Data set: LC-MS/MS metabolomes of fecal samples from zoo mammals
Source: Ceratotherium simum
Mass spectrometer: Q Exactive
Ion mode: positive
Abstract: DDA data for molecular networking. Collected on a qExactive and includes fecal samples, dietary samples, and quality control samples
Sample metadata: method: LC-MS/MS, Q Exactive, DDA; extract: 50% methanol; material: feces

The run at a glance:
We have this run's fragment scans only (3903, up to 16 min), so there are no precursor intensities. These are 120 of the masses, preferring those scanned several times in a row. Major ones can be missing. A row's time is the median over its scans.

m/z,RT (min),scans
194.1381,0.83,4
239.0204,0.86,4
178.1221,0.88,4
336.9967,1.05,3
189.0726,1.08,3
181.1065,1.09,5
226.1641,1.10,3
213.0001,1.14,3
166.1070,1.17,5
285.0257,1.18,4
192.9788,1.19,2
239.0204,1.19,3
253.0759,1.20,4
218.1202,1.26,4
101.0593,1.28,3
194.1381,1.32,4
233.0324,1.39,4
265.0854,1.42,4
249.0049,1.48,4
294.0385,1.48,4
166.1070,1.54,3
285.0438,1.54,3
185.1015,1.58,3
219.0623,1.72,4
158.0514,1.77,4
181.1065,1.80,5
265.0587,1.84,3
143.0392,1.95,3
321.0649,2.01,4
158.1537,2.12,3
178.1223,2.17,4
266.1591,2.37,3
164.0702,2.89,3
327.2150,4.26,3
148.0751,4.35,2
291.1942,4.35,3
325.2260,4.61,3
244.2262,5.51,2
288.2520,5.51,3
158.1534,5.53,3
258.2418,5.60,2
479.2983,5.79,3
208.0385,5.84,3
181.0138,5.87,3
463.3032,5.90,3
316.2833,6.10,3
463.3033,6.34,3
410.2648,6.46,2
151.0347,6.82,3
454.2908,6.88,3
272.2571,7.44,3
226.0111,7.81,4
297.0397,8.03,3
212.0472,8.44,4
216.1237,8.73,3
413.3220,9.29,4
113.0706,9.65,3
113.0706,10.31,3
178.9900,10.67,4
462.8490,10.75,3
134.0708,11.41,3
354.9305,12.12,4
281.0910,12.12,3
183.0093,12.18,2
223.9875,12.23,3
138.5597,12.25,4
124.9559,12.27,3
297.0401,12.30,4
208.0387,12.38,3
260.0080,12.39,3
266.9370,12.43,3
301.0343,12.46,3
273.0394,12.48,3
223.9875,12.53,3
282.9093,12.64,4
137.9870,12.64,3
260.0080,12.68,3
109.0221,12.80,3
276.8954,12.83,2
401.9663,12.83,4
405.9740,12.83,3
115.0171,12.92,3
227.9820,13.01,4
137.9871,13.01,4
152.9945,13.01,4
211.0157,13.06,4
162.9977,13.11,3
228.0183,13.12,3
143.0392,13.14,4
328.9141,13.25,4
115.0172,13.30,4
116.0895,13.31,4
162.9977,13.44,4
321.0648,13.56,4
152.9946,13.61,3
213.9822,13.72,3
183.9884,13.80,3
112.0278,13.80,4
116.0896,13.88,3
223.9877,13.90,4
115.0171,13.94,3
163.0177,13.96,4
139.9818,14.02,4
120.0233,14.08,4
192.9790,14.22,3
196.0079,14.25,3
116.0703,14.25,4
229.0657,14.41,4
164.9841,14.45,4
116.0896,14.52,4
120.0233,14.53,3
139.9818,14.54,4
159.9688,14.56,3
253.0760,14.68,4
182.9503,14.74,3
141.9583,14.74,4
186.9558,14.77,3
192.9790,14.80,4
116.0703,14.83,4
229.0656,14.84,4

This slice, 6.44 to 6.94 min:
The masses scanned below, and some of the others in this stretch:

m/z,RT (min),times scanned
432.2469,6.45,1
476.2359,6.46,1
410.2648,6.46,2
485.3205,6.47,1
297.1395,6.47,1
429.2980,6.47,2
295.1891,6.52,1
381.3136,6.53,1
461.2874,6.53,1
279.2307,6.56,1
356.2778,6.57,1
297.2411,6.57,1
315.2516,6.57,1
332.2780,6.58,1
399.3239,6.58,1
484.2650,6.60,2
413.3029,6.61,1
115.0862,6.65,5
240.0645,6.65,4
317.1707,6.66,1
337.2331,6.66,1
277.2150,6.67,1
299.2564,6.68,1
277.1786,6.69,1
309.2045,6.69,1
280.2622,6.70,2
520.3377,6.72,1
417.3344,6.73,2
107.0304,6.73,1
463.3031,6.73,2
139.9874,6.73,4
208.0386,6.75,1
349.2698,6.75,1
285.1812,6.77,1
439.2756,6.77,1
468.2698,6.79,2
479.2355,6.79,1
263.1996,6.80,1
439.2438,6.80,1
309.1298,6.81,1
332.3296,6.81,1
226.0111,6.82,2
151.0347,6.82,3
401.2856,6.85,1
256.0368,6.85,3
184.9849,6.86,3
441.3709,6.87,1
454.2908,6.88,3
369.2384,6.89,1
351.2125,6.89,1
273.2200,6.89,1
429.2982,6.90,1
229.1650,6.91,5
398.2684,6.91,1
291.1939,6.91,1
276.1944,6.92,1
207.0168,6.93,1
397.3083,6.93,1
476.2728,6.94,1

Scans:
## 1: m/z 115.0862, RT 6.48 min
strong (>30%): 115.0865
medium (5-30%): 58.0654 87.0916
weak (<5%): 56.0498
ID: C5H11N2O+; most likely C5H10N2O as [M+H]+. No structure assigned. Estimated probability 0.90.
Peaks: m/z 115.0865 C5H11N2O+ (precursor); m/z 87.0916 C4H11N2+; m/z 58.0654 C3H8N+; m/z 56.0498 C3H6N+
Candidates for C5H10N2O [M+H]+, with the chance of each: 34% 1,3-Dimethyl-2-imidazolidinone, CN1CCN(C)C1=O; 7% 1-methylpiperazin-2-one, CN1CCNCC1=O; 59% other

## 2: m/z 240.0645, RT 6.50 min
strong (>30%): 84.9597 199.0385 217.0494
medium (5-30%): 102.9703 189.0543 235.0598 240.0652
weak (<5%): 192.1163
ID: Likely calcium adduct ion: CaC8H14N3O3+. Estimated probability 0.84.

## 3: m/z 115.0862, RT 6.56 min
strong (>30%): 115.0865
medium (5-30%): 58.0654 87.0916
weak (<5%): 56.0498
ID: C5H11N2O+; most likely C5H10N2O as [M+H]+. No structure assigned. Estimated probability 0.90.
Peaks: m/z 115.0865 C5H11N2O+ (precursor); m/z 87.0916 C4H11N2+; m/z 58.0654 C3H8N+; m/z 56.0498 C3H6N+
Candidates for C5H10N2O [M+H]+, with the chance of each: 34% 1,3-Dimethyl-2-imidazolidinone, CN1CCN(C)C1=O; 7% 1-methylpiperazin-2-one, CN1CCNCC1=O; 59% other

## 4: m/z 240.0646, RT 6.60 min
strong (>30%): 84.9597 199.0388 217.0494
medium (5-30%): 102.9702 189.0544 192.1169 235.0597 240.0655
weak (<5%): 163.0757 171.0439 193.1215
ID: Likely calcium adduct ion: CaC8H14N3O3+. Estimated probability 0.84.

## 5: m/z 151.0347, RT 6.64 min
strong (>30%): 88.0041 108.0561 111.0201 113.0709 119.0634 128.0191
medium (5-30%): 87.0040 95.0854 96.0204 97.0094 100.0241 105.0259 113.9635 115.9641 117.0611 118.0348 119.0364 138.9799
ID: No confident match or formula.

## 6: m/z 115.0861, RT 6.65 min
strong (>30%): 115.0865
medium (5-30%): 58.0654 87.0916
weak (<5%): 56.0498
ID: C5H11N2O+; most likely C5H10N2O as [M+H]+. No structure assigned. Estimated probability 0.90.
Peaks: m/z 115.0865 C5H11N2O+ (precursor); m/z 87.0916 C4H11N2+; m/z 58.0654 C3H8N+; m/z 56.0498 C3H6N+
Candidates for C5H10N2O [M+H]+, with the chance of each: 34% 1,3-Dimethyl-2-imidazolidinone, CN1CCN(C)C1=O; 7% 1-methylpiperazin-2-one, CN1CCNCC1=O; 59% other

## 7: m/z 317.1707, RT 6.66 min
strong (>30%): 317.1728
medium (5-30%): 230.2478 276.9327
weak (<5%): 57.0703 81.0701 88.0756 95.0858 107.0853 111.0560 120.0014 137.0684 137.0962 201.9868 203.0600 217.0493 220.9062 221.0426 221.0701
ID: Tentative composition C17H26NaO4+. This scan alone may not settle the call.

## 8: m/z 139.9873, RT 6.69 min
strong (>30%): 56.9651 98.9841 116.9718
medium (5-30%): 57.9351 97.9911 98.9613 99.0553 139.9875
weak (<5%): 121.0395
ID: Reads as inorganic or metal-containing ion. Estimated probability 0.80.

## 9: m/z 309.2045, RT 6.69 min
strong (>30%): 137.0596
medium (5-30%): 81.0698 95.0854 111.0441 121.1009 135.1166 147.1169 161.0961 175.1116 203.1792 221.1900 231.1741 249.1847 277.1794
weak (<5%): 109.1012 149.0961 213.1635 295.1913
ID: C18H29O4+; most likely C18H28O4 as [M+H]+. No structure assigned. Estimated probability 0.79.
Peaks: m/z 295.1913 C17H27O4+; m/z 277.1794 C17H25O3+; m/z 249.1847 C16H25O2+; m/z 231.1741 C16H23O+; m/z 221.1900 C15H25O+; m/z 213.1635 C16H21+; m/z 203.1792 C15H23+; m/z 175.1116 C12H15O+; m/z 161.0961 C11H13O+; m/z 149.0961 C10H13O+; m/z 147.1169 C11H15+; m/z 137.0596 C8H9O2+; m/z 135.1166 C10H15+; m/z 121.1009 C9H13+; m/z 111.0441 C6H7O2+; m/z 109.1012 C8H13+; m/z 95.0854 C7H11+; m/z 81.0698 C6H9+

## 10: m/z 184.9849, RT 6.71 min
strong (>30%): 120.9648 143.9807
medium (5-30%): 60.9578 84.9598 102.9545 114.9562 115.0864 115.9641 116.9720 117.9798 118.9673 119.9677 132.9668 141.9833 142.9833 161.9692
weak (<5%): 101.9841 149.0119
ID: Reads as inorganic or metal-containing ion. Estimated probability 0.80.

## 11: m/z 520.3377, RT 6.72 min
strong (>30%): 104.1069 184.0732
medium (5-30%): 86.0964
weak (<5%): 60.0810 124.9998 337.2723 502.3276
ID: [M+H]+ of LPC 18:2, C26H50NO7P (rule-based lipid annotation).
Peaks: m/z 184.0732 C5H15NO4P+; m/z 104.1069 C5H14NO+; m/z 86.0964 C5H12N+

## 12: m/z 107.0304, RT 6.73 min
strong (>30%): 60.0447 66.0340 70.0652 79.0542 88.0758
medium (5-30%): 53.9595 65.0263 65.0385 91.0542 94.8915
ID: Unassigned.

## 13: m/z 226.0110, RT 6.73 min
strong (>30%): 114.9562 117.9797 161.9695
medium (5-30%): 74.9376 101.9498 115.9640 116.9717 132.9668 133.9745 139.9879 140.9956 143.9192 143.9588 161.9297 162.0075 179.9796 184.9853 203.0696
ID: Reads as inorganic or metal-containing ion. Estimated probability 0.80.

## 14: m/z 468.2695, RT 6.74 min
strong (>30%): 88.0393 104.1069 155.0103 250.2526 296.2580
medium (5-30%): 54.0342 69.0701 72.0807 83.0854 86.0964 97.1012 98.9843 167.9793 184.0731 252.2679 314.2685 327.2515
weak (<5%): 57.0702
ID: Ion formula C21H43NO8P+; adduct and structure open. Estimated probability 0.97. Likely class: Glycerophospholipids.
Peaks: m/z 327.2515 C19H35O4+; m/z 314.2685 C18H36NO3+; m/z 296.2580 C18H34NO2+; m/z 252.2679 C17H34N+; m/z 250.2526 C17H32N+; m/z 184.0731 C5H15NO4P+; m/z 155.0103 C3H8O5P+; m/z 104.1069 C5H14NO+; m/z 98.9843 H4O4P+; m/z 97.1012 C7H13+; m/z 88.0393 C3H6NO2+; m/z 86.0964 C5H12N+; m/z 83.0854 C6H11+; m/z 72.0807 C4H10N+; m/z 69.0701 C5H9+; m/z 57.0702 C4H9+; m/z 54.0342 C3H4N+

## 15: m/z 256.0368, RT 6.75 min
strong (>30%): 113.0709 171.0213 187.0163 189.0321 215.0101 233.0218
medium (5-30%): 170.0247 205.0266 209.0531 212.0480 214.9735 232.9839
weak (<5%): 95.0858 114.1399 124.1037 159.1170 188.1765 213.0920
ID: Losses from the precursor: CO2 to 212.0480. Small ions: 113.0709 C5H9N2O+.

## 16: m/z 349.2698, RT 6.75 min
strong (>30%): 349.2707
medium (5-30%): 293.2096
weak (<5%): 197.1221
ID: Tentative composition C20H38NaO3+. This ion alone may not settle the call. Estimated probability 0.89.
Peaks: m/z 349.2707 C20H38NaO3+ (precursor); m/z 293.2096 C16H30NaO3+

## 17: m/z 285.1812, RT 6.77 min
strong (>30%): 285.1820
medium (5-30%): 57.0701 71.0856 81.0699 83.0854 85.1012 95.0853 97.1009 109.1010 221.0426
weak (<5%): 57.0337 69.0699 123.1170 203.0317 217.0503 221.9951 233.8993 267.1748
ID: Ion formula C17H26NaO2+; adduct and structure open. This ion alone may not settle the call. Estimated probability 0.97.
Peaks: m/z 285.1820 C17H26NaO2+ (precursor); m/z 123.1170 C9H15+; m/z 109.1010 C8H13+; m/z 97.1009 C7H13+; m/z 95.0853 C7H11+; m/z 85.1012 C6H13+; m/z 83.0854 C6H11+; m/z 81.0699 C6H9+; m/z 71.0856 C5H11+; m/z 69.0699 C5H9+; m/z 57.0701 C4H9+; m/z 57.0337 C3H5O+

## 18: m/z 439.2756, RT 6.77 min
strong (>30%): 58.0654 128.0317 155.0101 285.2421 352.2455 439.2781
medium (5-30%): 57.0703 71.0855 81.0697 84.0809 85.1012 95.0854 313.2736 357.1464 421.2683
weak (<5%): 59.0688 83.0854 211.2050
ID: C21H40N2NaO6+; most likely C21H40N2O6 as [M+Na]+. No structure assigned. This scan alone may not settle the call. Estimated probability 0.89.
Peaks: m/z 439.2781 C21H40N2NaO6+ (precursor); m/z 421.2683 C21H38N2NaO5+; m/z 352.2455 C18H35NNaO4+; m/z 313.2736 C19H37O3+; m/z 285.2421 C17H33O3+; m/z 211.2050 C14H27O+; m/z 128.0317 C3H7NNaO3+; m/z 95.0854 C7H11+; m/z 85.1012 C6H13+; m/z 84.0809 C5H10N+; m/z 81.0697 C6H9+; m/z 71.0855 C5H11+; m/z 58.0654 C3H8N+; m/z 57.0703 C4H9+
Candidates for C21H40N2O6 [M+Na]+, with the chance of each: 6% CCCCCCCCCCCCCC(O)CC(=O)NCC(=O)NC(CO)C(=O)O (in silico); 4% CC(C)CCCCCCCCCCC(O)CC(=O)NCC(=O)NC(CO)C(=O)O (in silico); 90% other

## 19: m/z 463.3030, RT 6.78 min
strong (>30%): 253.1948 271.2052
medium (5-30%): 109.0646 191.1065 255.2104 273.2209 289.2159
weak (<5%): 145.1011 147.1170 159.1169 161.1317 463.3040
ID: C27H43O6+; most likely C27H42O6 as [M+H]+. No structure assigned. Estimated probability 0.84.
Peaks: m/z 463.3040 C27H43O6+ (precursor); m/z 289.2159 C19H29O2+; m/z 273.2209 C19H29O+; m/z 271.2052 C19H27O+; m/z 255.2104 C19H27+; m/z 253.1948 C19H25+; m/z 191.1065 C12H15O2+; m/z 109.0646 C7H9O+

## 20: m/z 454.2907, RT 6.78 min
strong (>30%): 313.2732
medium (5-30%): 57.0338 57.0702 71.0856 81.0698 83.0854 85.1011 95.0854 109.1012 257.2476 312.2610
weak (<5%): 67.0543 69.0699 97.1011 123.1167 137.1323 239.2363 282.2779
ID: lysophosphatidylethanolamine; LPE 16:0; C21H44NO7P; [M+H]+. The spectrum gives chain length, not branching or attachment site.
Peaks: m/z 313.2732 C19H37O3+; m/z 257.2476 C16H33O2+; m/z 239.2363 C16H31O+; m/z 109.1012 C8H13+; m/z 97.1011 C7H13+; m/z 95.0854 C7H11+; m/z 85.1011 C6H13+; m/z 83.0854 C6H11+; m/z 81.0698 C6H9+; m/z 71.0856 C5H11+; m/z 57.0702 C4H9+; m/z 57.0338 C3H5O+

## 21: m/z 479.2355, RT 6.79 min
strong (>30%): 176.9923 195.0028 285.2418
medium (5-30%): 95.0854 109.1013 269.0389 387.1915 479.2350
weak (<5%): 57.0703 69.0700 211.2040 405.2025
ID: A weak lead: LPG 14:0, C20H41O9P, [M+Na]+. Estimated probability 0.58.
Peaks: m/z 479.2350 C20H41NaO9P+ (precursor); m/z 285.2418 C17H33O3+; m/z 269.0389 C6H15NaO8P+; m/z 195.0028 C3H9NaO6P+; m/z 176.9923 C3H7NaO5P+; m/z 109.1013 C8H13+; m/z 95.0854 C7H11+

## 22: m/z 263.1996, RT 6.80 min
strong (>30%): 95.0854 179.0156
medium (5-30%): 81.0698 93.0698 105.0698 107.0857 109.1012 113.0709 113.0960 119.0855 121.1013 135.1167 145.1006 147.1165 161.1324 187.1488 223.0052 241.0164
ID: Ion formula C17H27O2+; adduct and structure open. Estimated probability 0.99.
Peaks: m/z 187.1488 C14H19+; m/z 161.1324 C12H17+; m/z 147.1165 C11H15+; m/z 145.1006 C11H13+; m/z 135.1167 C10H15+; m/z 121.1013 C9H13+; m/z 119.0855 C9H11+; m/z 113.0960 C7H13O+; m/z 109.1012 C8H13+; m/z 107.0857 C8H11+; m/z 105.0698 C8H9+; m/z 95.0854 C7H11+; m/z 93.0698 C7H9+; m/z 81.0698 C6H9+

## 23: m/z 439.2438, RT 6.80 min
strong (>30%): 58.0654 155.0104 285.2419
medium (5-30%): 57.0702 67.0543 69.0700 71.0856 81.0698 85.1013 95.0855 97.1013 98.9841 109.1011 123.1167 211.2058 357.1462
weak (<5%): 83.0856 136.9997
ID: A weak lead: LPG 14:0, C20H41O9P, [M+H-H2O]+. Estimated probability 0.66.
Peaks: m/z 285.2419 C17H33O3+; m/z 211.2058 C14H27O+; m/z 155.0104 C3H8O5P+; m/z 136.9997 C3H6O4P+; m/z 123.1167 C9H15+; m/z 109.1011 C8H13+; m/z 98.9841 H4O4P+; m/z 97.1013 C7H13+; m/z 95.0855 C7H11+; m/z 85.1013 C6H13+; m/z 83.0856 C6H11+; m/z 81.0698 C6H9+; m/z 71.0856 C5H11+; m/z 69.0700 C5H9+; m/z 67.0543 C5H7+; m/z 57.0702 C4H9+

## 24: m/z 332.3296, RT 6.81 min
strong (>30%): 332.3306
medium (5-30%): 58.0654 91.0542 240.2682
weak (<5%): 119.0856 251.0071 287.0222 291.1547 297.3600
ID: [M]+ of C23H42N: Benzyl-dimethyl-tetradecylammonium, CCCCCCCCCCCCCC[N+](C)(C)Cc1ccccc1, or an isomer much like it. Estimated probability 0.96. Likely class: Benzene and substituted derivatives.
Peaks: m/z 332.3306 C23H42N+ (precursor); m/z 240.2682 C16H34N+; m/z 91.0542 C7H7+; m/z 58.0654 C3H8N+

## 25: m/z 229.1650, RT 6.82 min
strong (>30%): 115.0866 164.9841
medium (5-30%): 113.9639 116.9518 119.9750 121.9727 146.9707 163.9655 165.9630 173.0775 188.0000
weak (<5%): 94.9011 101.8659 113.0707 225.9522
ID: Ion formula C10H21N4O2+; adduct and structure open. Estimated probability 0.99.
Peaks: m/z 115.0866 C5H11N2O+; m/z 113.0707 C5H9N2O+

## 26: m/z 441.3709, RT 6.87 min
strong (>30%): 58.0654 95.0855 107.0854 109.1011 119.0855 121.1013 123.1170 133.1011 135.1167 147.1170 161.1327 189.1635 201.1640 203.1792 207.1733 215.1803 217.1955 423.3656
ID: Ion formula C30H49O2+; adduct and structure open. Estimated probability 1.00. Likely class: Prenol lipids.
Peaks: m/z 217.1955 C16H25+; m/z 215.1803 C16H23+; m/z 207.1733 C14H23O+; m/z 203.1792 C15H23+; m/z 201.1640 C15H21+; m/z 189.1635 C14H21+; m/z 161.1327 C12H17+; m/z 147.1170 C11H15+; m/z 135.1167 C10H15+; m/z 133.1011 C10H13+; m/z 123.1170 C9H15+; m/z 121.1013 C9H13+; m/z 119.0855 C9H11+; m/z 109.1011 C8H13+; m/z 107.0854 C8H11+; m/z 95.0855 C7H11+

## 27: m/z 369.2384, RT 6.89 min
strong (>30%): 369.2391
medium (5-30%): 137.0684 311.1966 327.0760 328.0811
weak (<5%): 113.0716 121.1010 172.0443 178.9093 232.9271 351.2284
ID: Losses from the precursor: H2O to 351.2284. Small ions: 121.1010 C9H13+.

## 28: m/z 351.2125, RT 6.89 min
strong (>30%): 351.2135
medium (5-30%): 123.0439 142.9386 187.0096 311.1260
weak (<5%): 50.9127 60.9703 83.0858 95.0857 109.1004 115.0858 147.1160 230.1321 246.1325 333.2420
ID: Tentative composition C18H32NaO5+. This ion alone may not settle the call.

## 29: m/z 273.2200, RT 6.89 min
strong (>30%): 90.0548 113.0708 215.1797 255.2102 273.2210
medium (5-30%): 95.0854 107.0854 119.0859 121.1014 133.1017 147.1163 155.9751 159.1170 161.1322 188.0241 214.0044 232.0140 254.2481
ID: Tentative composition C19H29O+.

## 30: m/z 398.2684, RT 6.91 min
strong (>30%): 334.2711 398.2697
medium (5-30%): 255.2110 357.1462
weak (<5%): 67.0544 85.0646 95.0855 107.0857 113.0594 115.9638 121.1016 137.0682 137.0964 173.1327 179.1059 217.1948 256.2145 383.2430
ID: C20H41NNaO3S+; most likely C20H41NO3S as [M+Na]+. No structure assigned. This ion alone may not settle the call. Estimated probability 0.76.
Peaks: m/z 398.2697 C20H41NNaO3S+ (precursor); m/z 334.2711 C19H37NNaO2+; m/z 95.0855 C7H11+

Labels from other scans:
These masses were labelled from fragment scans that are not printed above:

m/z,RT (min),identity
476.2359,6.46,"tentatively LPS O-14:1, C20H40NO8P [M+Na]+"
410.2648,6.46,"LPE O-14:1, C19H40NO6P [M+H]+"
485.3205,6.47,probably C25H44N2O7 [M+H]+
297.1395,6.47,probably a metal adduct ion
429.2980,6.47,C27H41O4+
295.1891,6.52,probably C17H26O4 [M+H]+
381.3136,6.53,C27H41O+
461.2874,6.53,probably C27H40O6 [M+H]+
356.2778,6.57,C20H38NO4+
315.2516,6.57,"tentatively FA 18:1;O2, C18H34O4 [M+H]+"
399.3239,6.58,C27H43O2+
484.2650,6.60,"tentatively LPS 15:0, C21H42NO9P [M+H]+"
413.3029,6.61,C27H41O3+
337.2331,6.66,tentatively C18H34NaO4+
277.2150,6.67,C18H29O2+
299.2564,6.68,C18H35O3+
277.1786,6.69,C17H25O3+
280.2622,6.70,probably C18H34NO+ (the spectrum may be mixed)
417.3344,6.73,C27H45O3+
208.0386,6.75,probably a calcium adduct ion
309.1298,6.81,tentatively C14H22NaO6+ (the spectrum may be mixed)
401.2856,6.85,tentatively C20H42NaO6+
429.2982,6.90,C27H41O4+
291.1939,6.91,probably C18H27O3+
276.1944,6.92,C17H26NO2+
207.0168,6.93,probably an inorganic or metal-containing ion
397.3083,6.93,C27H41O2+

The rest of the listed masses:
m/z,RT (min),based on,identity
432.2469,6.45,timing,probably [M+Na]+ of the molecule that gives 410.2648 (LPE O-14:1)
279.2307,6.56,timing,probably [M+H-2H2O]+ of the molecule that gives 315.2516 (tentatively FA 18:1;O2)
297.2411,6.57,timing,probably [M+H-H2O]+ of the molecule that gives 315.2516 (tentatively FA 18:1;O2)
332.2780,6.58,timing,probably [M+NH4]+ of the molecule that gives 315.2516 (tentatively FA 18:1;O2)
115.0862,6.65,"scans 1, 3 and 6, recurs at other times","probably C5H10N2O [M+H]+ (perhaps background, or a peak's tail)"
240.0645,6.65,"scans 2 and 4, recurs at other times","probably a calcium adduct ion (perhaps background, or a peak's tail)"
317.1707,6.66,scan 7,tentatively C17H26NaO4+
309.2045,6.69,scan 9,probably C18H28O4 [M+H]+
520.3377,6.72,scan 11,"LPC 18:2, C26H50NO7P [M+H]+"
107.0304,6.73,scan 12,not assigned
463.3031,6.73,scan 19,probably C27H42O6 [M+H]+
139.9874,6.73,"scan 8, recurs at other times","probably an inorganic or metal-containing ion (perhaps background, or a peak's tail)"
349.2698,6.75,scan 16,tentatively C20H38NaO3+
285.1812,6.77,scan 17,probably C17H26NaO2+
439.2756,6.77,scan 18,probably C21H40N2O6 [M+Na]+
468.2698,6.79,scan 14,C21H43NO8P+
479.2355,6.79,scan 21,"tentatively LPG 14:0, C20H41O9P [M+Na]+"
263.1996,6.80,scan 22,C17H27O2+
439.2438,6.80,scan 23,"tentatively LPG 14:0, C20H41O9P [M+H-H2O]+"
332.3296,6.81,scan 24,"Benzyl-dimethyl-tetradecylammonium or an isomer, C23H42N [M]+, usually a lab contaminant"
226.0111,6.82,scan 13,probably an inorganic or metal-containing ion
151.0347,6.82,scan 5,not assigned
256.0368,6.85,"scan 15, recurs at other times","not assigned (perhaps background, or a peak's tail)"
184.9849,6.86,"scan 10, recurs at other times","probably an inorganic or metal-containing ion (perhaps background, or a peak's tail)"
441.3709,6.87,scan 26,C30H49O2+
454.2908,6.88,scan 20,"LPE 16:0, C21H44NO7P [M+H]+"
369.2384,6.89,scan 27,not assigned
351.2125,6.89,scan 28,tentatively C18H32NaO5+
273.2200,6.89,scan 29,tentatively C19H29O+
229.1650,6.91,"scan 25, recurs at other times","C10H21N4O2+ (perhaps background, or a peak's tail)"
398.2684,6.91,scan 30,probably C20H41NO3S [M+Na]+
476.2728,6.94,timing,probably [M+Na]+ of the molecule that gives 454.2908 (LPE 16:0)

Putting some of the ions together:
- At 6.46 min, 2 masses probably come from one molecule, LPE O-14:1 (C19H40NO6P): 410.2648 [M+H]+ and 432.2469 [M+Na]+.
- At 6.57 min, 4 masses probably come from one molecule, tentatively FA 18:1;O2 (C18H34O4): 315.2516 [M+H]+, 332.2780 [M+NH4]+, 297.2411 [M+H-H2O]+ and 279.2307 [M+H-2H2O]+.
- At 6.88 min, 2 masses probably come from one molecule, LPE 16:0 (C21H44NO7P): 454.2908 [M+H]+ and 476.2728 [M+Na]+.